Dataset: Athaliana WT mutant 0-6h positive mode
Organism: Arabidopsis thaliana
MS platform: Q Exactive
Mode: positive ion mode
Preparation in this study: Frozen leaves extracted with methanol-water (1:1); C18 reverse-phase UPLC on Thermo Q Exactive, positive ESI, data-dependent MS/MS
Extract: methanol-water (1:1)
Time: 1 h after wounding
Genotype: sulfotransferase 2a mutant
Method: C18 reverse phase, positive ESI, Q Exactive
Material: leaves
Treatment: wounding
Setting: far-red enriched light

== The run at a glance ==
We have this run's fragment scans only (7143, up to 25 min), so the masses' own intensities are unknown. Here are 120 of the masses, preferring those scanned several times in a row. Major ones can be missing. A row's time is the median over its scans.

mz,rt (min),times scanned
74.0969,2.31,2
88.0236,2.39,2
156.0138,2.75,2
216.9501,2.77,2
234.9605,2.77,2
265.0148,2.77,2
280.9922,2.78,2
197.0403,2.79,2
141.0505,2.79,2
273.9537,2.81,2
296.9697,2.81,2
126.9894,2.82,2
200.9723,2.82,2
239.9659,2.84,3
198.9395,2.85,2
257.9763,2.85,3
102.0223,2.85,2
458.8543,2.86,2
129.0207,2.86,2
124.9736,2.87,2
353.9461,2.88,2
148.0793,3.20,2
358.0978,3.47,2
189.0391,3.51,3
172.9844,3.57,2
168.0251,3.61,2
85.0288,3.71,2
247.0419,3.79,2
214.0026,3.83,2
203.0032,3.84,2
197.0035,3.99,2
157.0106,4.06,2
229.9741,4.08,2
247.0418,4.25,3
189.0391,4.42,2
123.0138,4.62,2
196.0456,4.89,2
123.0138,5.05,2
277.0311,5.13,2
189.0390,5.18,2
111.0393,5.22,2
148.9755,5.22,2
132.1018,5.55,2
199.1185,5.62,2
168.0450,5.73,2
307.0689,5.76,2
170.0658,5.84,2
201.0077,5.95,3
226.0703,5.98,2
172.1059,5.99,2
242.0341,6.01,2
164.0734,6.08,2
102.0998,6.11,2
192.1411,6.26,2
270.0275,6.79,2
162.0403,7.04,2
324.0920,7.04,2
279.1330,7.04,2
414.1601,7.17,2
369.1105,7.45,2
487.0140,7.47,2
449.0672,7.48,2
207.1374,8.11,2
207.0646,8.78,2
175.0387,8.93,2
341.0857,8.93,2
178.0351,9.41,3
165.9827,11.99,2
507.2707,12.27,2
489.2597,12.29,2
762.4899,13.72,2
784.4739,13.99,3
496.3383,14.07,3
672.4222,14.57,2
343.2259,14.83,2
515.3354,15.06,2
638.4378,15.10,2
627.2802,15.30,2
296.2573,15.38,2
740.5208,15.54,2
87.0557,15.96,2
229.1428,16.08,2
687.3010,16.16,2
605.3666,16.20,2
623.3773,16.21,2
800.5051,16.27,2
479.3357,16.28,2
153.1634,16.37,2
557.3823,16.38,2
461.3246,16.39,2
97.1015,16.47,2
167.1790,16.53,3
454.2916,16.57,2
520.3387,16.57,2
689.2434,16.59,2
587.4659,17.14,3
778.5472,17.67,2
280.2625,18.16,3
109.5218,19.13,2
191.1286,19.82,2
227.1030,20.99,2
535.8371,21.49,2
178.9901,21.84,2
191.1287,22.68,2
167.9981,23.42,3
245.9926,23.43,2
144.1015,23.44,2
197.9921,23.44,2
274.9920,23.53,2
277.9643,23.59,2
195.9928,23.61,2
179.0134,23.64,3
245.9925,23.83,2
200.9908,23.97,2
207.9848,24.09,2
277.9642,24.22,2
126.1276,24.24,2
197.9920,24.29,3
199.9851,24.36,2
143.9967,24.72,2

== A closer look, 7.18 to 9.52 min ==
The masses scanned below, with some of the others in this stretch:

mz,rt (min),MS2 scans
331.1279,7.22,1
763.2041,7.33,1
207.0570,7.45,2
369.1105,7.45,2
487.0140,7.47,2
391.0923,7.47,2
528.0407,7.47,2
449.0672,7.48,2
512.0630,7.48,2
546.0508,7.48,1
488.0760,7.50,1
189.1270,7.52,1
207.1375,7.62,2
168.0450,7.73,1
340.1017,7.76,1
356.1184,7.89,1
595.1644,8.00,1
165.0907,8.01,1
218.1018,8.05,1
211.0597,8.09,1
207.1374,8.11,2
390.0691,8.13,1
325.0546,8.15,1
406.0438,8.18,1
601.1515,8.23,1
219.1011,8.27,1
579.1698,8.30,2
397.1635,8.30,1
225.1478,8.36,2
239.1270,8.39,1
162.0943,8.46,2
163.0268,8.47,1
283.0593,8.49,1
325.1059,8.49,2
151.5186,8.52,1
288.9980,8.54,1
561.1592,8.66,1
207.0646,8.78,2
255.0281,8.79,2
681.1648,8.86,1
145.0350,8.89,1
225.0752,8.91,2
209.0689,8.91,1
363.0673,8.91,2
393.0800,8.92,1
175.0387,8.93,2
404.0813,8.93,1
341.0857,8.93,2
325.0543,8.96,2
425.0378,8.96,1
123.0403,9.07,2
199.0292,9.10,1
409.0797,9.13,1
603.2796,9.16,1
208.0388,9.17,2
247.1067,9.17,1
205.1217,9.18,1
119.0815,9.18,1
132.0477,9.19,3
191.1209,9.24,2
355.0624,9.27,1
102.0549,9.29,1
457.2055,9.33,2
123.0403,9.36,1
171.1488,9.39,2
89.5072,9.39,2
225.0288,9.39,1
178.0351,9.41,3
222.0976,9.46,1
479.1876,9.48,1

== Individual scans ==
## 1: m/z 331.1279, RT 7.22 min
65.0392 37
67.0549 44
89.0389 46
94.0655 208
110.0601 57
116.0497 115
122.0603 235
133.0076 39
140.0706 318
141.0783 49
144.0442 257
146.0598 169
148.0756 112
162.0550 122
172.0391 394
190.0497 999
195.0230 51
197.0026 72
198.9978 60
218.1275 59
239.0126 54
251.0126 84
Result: Ion formula probably C17H19N2O5+.
Peak formulas, by exact mass: 190.0497: C10H8NO3+; 172.0391: C10H6NO2+; 162.0550: C9H8NO2+; 148.0756: C9H10NO+; 146.0598: C9H8NO+; 144.0442: C9H6NO+; 140.0706: C7H10NO2+; 122.0603: C7H8NO+; 116.0497: C8H6N+; 110.0601: C6H8NO+; 94.0655: C6H8N+; 89.0389: C7H5+; 67.0549: C5H7+

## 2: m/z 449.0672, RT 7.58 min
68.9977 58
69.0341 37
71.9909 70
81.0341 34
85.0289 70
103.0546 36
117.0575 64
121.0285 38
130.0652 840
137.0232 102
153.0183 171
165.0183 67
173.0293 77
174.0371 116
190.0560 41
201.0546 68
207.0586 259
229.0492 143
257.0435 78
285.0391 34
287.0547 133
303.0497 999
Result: [M+H]+ of C16H20N2O9S2; probably Indolylmethyl glucosinolate, O=S(=O)(O)ON=C(Cc1c[nH]c2ccccc12)SC1OC(CO)C(O)C(O)C1O or a near isomer.
Candidates for C16H20N2O9S2 [M+H]+, with the chance of each: 26% Indolylmethyl glucosinolate, O=S(=O)(O)ON=C(Cc1c[nH]c2ccccc12)SC1OC(CO)C(O)C(O)C1O; 6% O=S(=O)(O)ON=C(Cc1cc2ccccc2[nH]1)SC1OC(CO)C(O)C(O)C1O; 68% other
Peak formulas, by exact mass: 257.0435: C6H13N2O7S+; 207.0586: C10H11N2OS+; 174.0371: C10H8NS+; 165.0183: C8H5O4+; 153.0183: C7H5O4+; 137.0232: C7H5O3+; 130.0652: C9H8N+; 85.0289: C4H5O2+; 71.9909: C2H2NS+; 68.9977: C3HO2+

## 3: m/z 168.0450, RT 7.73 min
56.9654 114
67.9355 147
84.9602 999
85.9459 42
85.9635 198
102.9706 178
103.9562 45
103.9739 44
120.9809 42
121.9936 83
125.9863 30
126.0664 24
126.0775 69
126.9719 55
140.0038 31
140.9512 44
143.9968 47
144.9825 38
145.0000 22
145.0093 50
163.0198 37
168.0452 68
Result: Ion formula probably C6H11NNaOS+.
Candidates for C6H11NOS [M+Na]+, with the chance of each: 42% 5-methylsulfinylpentyl nitrile, C[S+]([O-])CCCCC#N; 58% other

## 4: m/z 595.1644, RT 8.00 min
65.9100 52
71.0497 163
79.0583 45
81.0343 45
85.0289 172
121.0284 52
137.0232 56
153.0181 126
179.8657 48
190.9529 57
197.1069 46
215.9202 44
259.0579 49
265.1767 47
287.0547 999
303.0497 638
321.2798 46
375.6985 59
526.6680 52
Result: The ion is C27H31O15+.
Peak formulas, by exact mass: 303.0497: C15H11O7+; 153.0181: C7H5O4+; 137.0232: C7H5O3+; 121.0284: C7H5O2+; 85.0289: C4H5O2+; 81.0343: C5H5O+; 71.0497: C4H7O+

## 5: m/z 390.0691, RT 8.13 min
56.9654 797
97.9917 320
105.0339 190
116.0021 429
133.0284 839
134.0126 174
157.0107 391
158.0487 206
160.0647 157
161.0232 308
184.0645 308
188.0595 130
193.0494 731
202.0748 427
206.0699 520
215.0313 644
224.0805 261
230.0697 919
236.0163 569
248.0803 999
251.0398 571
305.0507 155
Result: Reads as calcium adduct ion (CaC14H19N2O7Na+).

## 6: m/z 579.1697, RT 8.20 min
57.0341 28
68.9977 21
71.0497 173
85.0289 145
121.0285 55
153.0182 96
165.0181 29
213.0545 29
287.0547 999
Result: [M+H]+ of Kaempferitrin (C27H30O14); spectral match. C1(Oc2c(-c3ccc(O)cc3)oc3cc(OC4OC(C)C(O)C(O)C4O)cc(O)c3c2=O)OC(C)C(O)C(O)C1O No standard was run, so an isomer is possible.
Peak formulas, by exact mass: 287.0547: C15H11O6+; 165.0181: C8H5O4+; 153.0182: C7H5O4+; 121.0285: C7H5O2+; 85.0289: C4H5O2+; 71.0497: C4H7O+; 57.0341: C3H5O+

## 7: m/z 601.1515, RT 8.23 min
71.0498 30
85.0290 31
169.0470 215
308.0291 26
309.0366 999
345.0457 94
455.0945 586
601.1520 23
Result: Comes out with scan 6, and the two masses fit one molecule, C27H30O14, as [M+H]+ there and [M+Na]+ here. So this ion is probably C27H30NaO14+.

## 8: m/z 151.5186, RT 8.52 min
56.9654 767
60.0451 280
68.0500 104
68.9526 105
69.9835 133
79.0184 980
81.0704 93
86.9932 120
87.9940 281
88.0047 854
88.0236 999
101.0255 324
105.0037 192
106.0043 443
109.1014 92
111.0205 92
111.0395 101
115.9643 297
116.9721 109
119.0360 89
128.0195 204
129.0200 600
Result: Formula: undetermined. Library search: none.

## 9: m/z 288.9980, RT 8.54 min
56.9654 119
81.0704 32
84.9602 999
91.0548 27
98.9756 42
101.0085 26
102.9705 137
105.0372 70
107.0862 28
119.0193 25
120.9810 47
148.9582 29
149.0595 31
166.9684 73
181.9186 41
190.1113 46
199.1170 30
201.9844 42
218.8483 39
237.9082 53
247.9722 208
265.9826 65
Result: Reads as inorganic or metal-containing ion.

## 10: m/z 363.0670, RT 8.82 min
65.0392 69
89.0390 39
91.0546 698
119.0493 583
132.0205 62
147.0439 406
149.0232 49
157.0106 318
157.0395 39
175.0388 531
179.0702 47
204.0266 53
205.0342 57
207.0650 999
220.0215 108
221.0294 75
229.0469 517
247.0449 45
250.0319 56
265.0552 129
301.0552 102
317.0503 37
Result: [M+Na]+ of C15H16O9, probably Sinapoyl malate, COc1cc(C=CC(=O)OC(CC(=O)O)C(=O)O)cc(OC)c1O.
Candidates for C15H16O9 [M+Na]+, with the chance of each: 70% Sinapoyl malate, COc1cc(C=CC(=O)OC(CC(=O)O)C(=O)O)cc(OC)c1O; 30% other
Peak formulas, by exact mass: 301.0552: C12H13O9+; 265.0552: C9H13O9+; 247.0449: C9H11O8+; 229.0469: C11H10NaO4+; 221.0294: C7H9O8+; 220.0215: C7H8O8+•; 207.0650: C11H11O4+; 205.0342: C7H9O7+; 179.0702: C10H11O3+; 175.0388: C10H7O3+; 157.0106: C4H6NaO5+; 149.0232: C8H5O3+; 147.0439: C9H7O2+ coumaroyl acylium; 119.0493: C8H7O+; 91.0546: C7H7+ benzyl/tropylium; 65.0392: C5H5+

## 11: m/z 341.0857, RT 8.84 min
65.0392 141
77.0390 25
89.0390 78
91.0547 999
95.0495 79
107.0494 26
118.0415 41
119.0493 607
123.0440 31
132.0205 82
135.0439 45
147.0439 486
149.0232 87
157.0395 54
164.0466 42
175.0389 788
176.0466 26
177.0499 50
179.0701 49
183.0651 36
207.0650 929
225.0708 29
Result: Comes out with scan 10, and the two masses fit one molecule, C15H16O9, as [M+Na]+ there and [M+H]+ here. Sinapoyl malate, C15H16O9, [M+H]+, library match (level 2). SMILES COc1cc(C=CC(=O)OC(CC(=O)O)C(=O)O)cc(OC)c1O A positional isomer or stereoisomer could give the same spectrum.
Peak formulas, by exact mass: 207.0650: C11H11O4+; 179.0701: C10H11O3+; 175.0389: C10H7O3+; 149.0232: C8H5O3+; 147.0439: C9H7O2+ coumaroyl acylium; 135.0439: C8H7O2+; 119.0493: C8H7O+; 91.0547: C7H7+ benzyl/tropylium; 89.0390: C7H5+; 65.0392: C5H5+

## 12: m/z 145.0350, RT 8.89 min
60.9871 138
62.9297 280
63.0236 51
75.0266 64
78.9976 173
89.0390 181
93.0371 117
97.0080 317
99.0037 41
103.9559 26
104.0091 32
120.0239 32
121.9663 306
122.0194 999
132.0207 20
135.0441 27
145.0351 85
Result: Formula: undetermined. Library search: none.

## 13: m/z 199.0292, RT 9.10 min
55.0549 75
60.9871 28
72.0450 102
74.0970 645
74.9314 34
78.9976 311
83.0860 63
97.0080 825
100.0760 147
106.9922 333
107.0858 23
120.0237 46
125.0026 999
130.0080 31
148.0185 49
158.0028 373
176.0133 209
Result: Low-mass fragments fit 72.0450 C3H6NO+, 55.0549 C4H7+. Formula: undetermined. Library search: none.

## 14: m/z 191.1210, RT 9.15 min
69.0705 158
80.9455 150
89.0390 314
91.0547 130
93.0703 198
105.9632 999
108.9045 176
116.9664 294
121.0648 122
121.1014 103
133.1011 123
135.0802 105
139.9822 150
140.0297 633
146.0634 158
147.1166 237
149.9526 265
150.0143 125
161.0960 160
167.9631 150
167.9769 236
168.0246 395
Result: Ion formula probably C8H19N2OS+. Another ion of the same compound would help confirm this. Some main peaks are unassigned, so the spectrum may be mixed.

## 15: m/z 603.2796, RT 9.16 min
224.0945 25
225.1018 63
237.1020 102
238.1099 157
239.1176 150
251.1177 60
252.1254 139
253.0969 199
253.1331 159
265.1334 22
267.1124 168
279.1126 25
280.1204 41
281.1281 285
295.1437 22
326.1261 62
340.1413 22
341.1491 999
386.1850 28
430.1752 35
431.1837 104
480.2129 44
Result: Formula: undetermined. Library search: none.

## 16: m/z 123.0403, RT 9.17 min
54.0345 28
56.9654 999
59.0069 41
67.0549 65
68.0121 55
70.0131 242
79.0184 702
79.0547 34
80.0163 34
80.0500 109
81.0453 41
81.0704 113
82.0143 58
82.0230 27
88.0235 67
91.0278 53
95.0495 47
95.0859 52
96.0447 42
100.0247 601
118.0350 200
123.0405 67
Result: Formula: undetermined. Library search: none.

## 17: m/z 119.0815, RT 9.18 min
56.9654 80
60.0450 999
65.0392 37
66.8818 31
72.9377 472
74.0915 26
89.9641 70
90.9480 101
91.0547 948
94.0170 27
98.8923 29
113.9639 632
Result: Ion formula probably C4H11N2O2+. Some main peaks are unassigned, so the spectrum may be mixed.

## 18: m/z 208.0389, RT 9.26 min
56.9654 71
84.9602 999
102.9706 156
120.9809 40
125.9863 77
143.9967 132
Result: Reads as inorganic or metal-containing ion.

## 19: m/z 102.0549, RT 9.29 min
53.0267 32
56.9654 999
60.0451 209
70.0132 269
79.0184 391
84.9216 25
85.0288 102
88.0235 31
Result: Ion formula probably C4H8NO2+. Some main peaks are unassigned, so the spectrum may be mixed.

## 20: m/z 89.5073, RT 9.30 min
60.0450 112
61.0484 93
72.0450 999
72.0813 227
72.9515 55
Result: Formula: undetermined. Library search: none.

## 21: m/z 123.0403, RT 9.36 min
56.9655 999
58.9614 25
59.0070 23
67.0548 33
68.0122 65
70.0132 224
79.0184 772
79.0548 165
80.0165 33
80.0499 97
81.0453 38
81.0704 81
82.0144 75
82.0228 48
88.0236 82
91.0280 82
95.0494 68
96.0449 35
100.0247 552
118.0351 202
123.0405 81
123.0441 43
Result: Formula: undetermined. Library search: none.

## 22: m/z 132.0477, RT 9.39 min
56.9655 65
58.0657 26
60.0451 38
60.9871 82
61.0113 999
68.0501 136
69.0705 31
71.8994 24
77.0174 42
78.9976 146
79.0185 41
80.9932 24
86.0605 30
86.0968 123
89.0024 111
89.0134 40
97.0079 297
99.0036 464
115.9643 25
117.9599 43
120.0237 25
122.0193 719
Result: Ion formula probably C5H10NOS+. This spectrum alone may not be enough to confirm it. Some main peaks are unassigned, so the spectrum may be mixed.

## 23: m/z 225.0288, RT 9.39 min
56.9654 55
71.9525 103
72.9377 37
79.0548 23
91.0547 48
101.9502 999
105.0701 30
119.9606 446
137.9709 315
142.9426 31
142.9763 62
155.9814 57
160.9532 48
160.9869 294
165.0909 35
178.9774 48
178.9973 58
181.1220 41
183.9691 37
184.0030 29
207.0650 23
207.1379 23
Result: Reads as inorganic or metal-containing ion.

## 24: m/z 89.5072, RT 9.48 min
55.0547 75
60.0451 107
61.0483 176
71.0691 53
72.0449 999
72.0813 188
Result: Formula: undetermined. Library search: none.

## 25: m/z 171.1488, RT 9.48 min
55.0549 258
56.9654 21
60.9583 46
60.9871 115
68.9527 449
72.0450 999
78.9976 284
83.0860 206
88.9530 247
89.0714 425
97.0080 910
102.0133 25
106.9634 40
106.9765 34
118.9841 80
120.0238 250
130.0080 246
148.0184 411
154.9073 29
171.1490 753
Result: Tentatively 3-Cyclohexyl-1,1-dimethylurea, CN(C)C(=O)NC1CCCCC1 (C9H18N2O, [M+H]+). Some main peaks are unassigned, so the spectrum may be mixed.

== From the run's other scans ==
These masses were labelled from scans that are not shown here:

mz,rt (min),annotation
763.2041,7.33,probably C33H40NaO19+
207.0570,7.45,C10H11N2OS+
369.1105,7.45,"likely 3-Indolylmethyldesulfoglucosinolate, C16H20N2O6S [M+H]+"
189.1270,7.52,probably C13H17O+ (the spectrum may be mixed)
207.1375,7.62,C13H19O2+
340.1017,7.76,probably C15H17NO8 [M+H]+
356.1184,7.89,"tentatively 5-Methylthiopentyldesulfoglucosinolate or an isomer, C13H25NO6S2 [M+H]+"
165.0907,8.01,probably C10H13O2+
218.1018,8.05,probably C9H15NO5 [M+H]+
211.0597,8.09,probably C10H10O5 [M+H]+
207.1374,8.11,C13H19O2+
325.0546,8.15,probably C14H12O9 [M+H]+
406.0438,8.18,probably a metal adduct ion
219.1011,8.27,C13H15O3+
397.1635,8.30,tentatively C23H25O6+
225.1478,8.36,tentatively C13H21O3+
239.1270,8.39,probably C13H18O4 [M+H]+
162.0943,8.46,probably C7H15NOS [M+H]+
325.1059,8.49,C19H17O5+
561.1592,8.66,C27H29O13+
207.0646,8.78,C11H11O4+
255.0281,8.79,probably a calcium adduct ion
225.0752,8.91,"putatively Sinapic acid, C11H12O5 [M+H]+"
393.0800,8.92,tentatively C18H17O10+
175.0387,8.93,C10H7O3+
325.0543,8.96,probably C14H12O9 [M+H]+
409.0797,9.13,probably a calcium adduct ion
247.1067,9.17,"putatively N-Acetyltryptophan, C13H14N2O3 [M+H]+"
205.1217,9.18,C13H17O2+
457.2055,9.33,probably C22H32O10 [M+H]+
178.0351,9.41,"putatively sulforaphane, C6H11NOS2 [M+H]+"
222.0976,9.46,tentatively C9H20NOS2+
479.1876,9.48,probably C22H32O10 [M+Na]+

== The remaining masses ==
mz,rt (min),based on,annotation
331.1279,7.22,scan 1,tentatively C17H19N2O5+
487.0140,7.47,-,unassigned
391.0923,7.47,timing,probably [M+Na]+ of the molecule that gives 369.1105 (likely 3-Indolylmethyldesulfoglucosinolate)
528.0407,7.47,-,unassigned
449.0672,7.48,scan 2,"likely Indolylmethyl glucosinolate or an isomer, C16H20N2O9S2 [M+H]+"
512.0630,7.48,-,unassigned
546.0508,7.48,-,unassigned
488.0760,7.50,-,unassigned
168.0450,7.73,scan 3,tentatively C6H11NNaOS+
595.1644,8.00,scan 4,C27H31O15+
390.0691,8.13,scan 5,probably a calcium adduct ion
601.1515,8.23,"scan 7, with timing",probably [M+Na]+ of the molecule that gives 579.1698 (putatively Kaempferitrin or an isomer)
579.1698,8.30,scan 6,"putatively Kaempferitrin or an isomer, C27H30O14 [M+H]+"
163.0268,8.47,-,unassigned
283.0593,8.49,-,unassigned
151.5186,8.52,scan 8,unassigned
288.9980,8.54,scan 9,probably an inorganic or metal-containing ion
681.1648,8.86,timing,probably [2M+H]+ of the molecule that gives 341.0857 (putatively Sinapoyl malate)
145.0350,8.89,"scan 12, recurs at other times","unassigned (perhaps background, or a peak's tail)"
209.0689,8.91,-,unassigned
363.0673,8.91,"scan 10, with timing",probably [M+Na]+ of the molecule that gives 341.0857 (putatively Sinapoyl malate)
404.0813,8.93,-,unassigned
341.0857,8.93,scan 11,"putatively Sinapoyl malate, C15H16O9 [M+H]+"
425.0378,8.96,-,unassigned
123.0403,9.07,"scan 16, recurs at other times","unassigned (perhaps background, or a peak's tail)"
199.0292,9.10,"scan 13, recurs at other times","unassigned (perhaps background, or a peak's tail)"
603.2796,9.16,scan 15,unassigned
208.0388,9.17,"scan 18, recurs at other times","probably an inorganic or metal-containing ion (perhaps background, or a peak's tail)"
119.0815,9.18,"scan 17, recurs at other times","tentatively C4H11N2O2+ (the spectrum may be mixed) (perhaps background, or a peak's tail)"
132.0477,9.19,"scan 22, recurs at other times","tentatively C5H10NOS+ (the spectrum may be mixed) (perhaps background, or a peak's tail)"
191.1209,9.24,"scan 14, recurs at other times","tentatively C8H19N2OS+ (the spectrum may be mixed) (perhaps background, or a peak's tail)"
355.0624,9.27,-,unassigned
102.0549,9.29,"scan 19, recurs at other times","tentatively C4H8NO2+ (the spectrum may be mixed) (perhaps background, or a peak's tail)"
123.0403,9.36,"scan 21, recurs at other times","unassigned (perhaps background, or a peak's tail)"
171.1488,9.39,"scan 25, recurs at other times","tentatively 3-Cyclohexyl-1,1-dimethylurea, C9H18N2O [M+H]+ (the spectrum may be mixed) (perhaps background, or a peak's tail)"
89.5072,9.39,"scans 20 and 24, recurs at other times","unassigned (perhaps background, or a peak's tail)"
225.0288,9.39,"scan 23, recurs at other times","probably an inorganic or metal-containing ion (perhaps background, or a peak's tail)"

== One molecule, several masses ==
- At 7.45 min, 2 masses probably come from one molecule, likely 3-Indolylmethyldesulfoglucosinolate (C16H20N2O6S): 369.1105 [M+H]+ and 391.0923 [M+Na]+.
- At 8.30 min, 2 masses probably come from one molecule, putatively Kaempferitrin or an isomer (C27H30O14): 579.1698 [M+H]+ and 601.1515 [M+Na]+.
- At 8.93 min, 3 masses probably come from one molecule, putatively Sinapoyl malate (C15H16O9): 341.0857 [M+H]+, 363.0673 [M+Na]+ and 681.1648 [2M+H]+.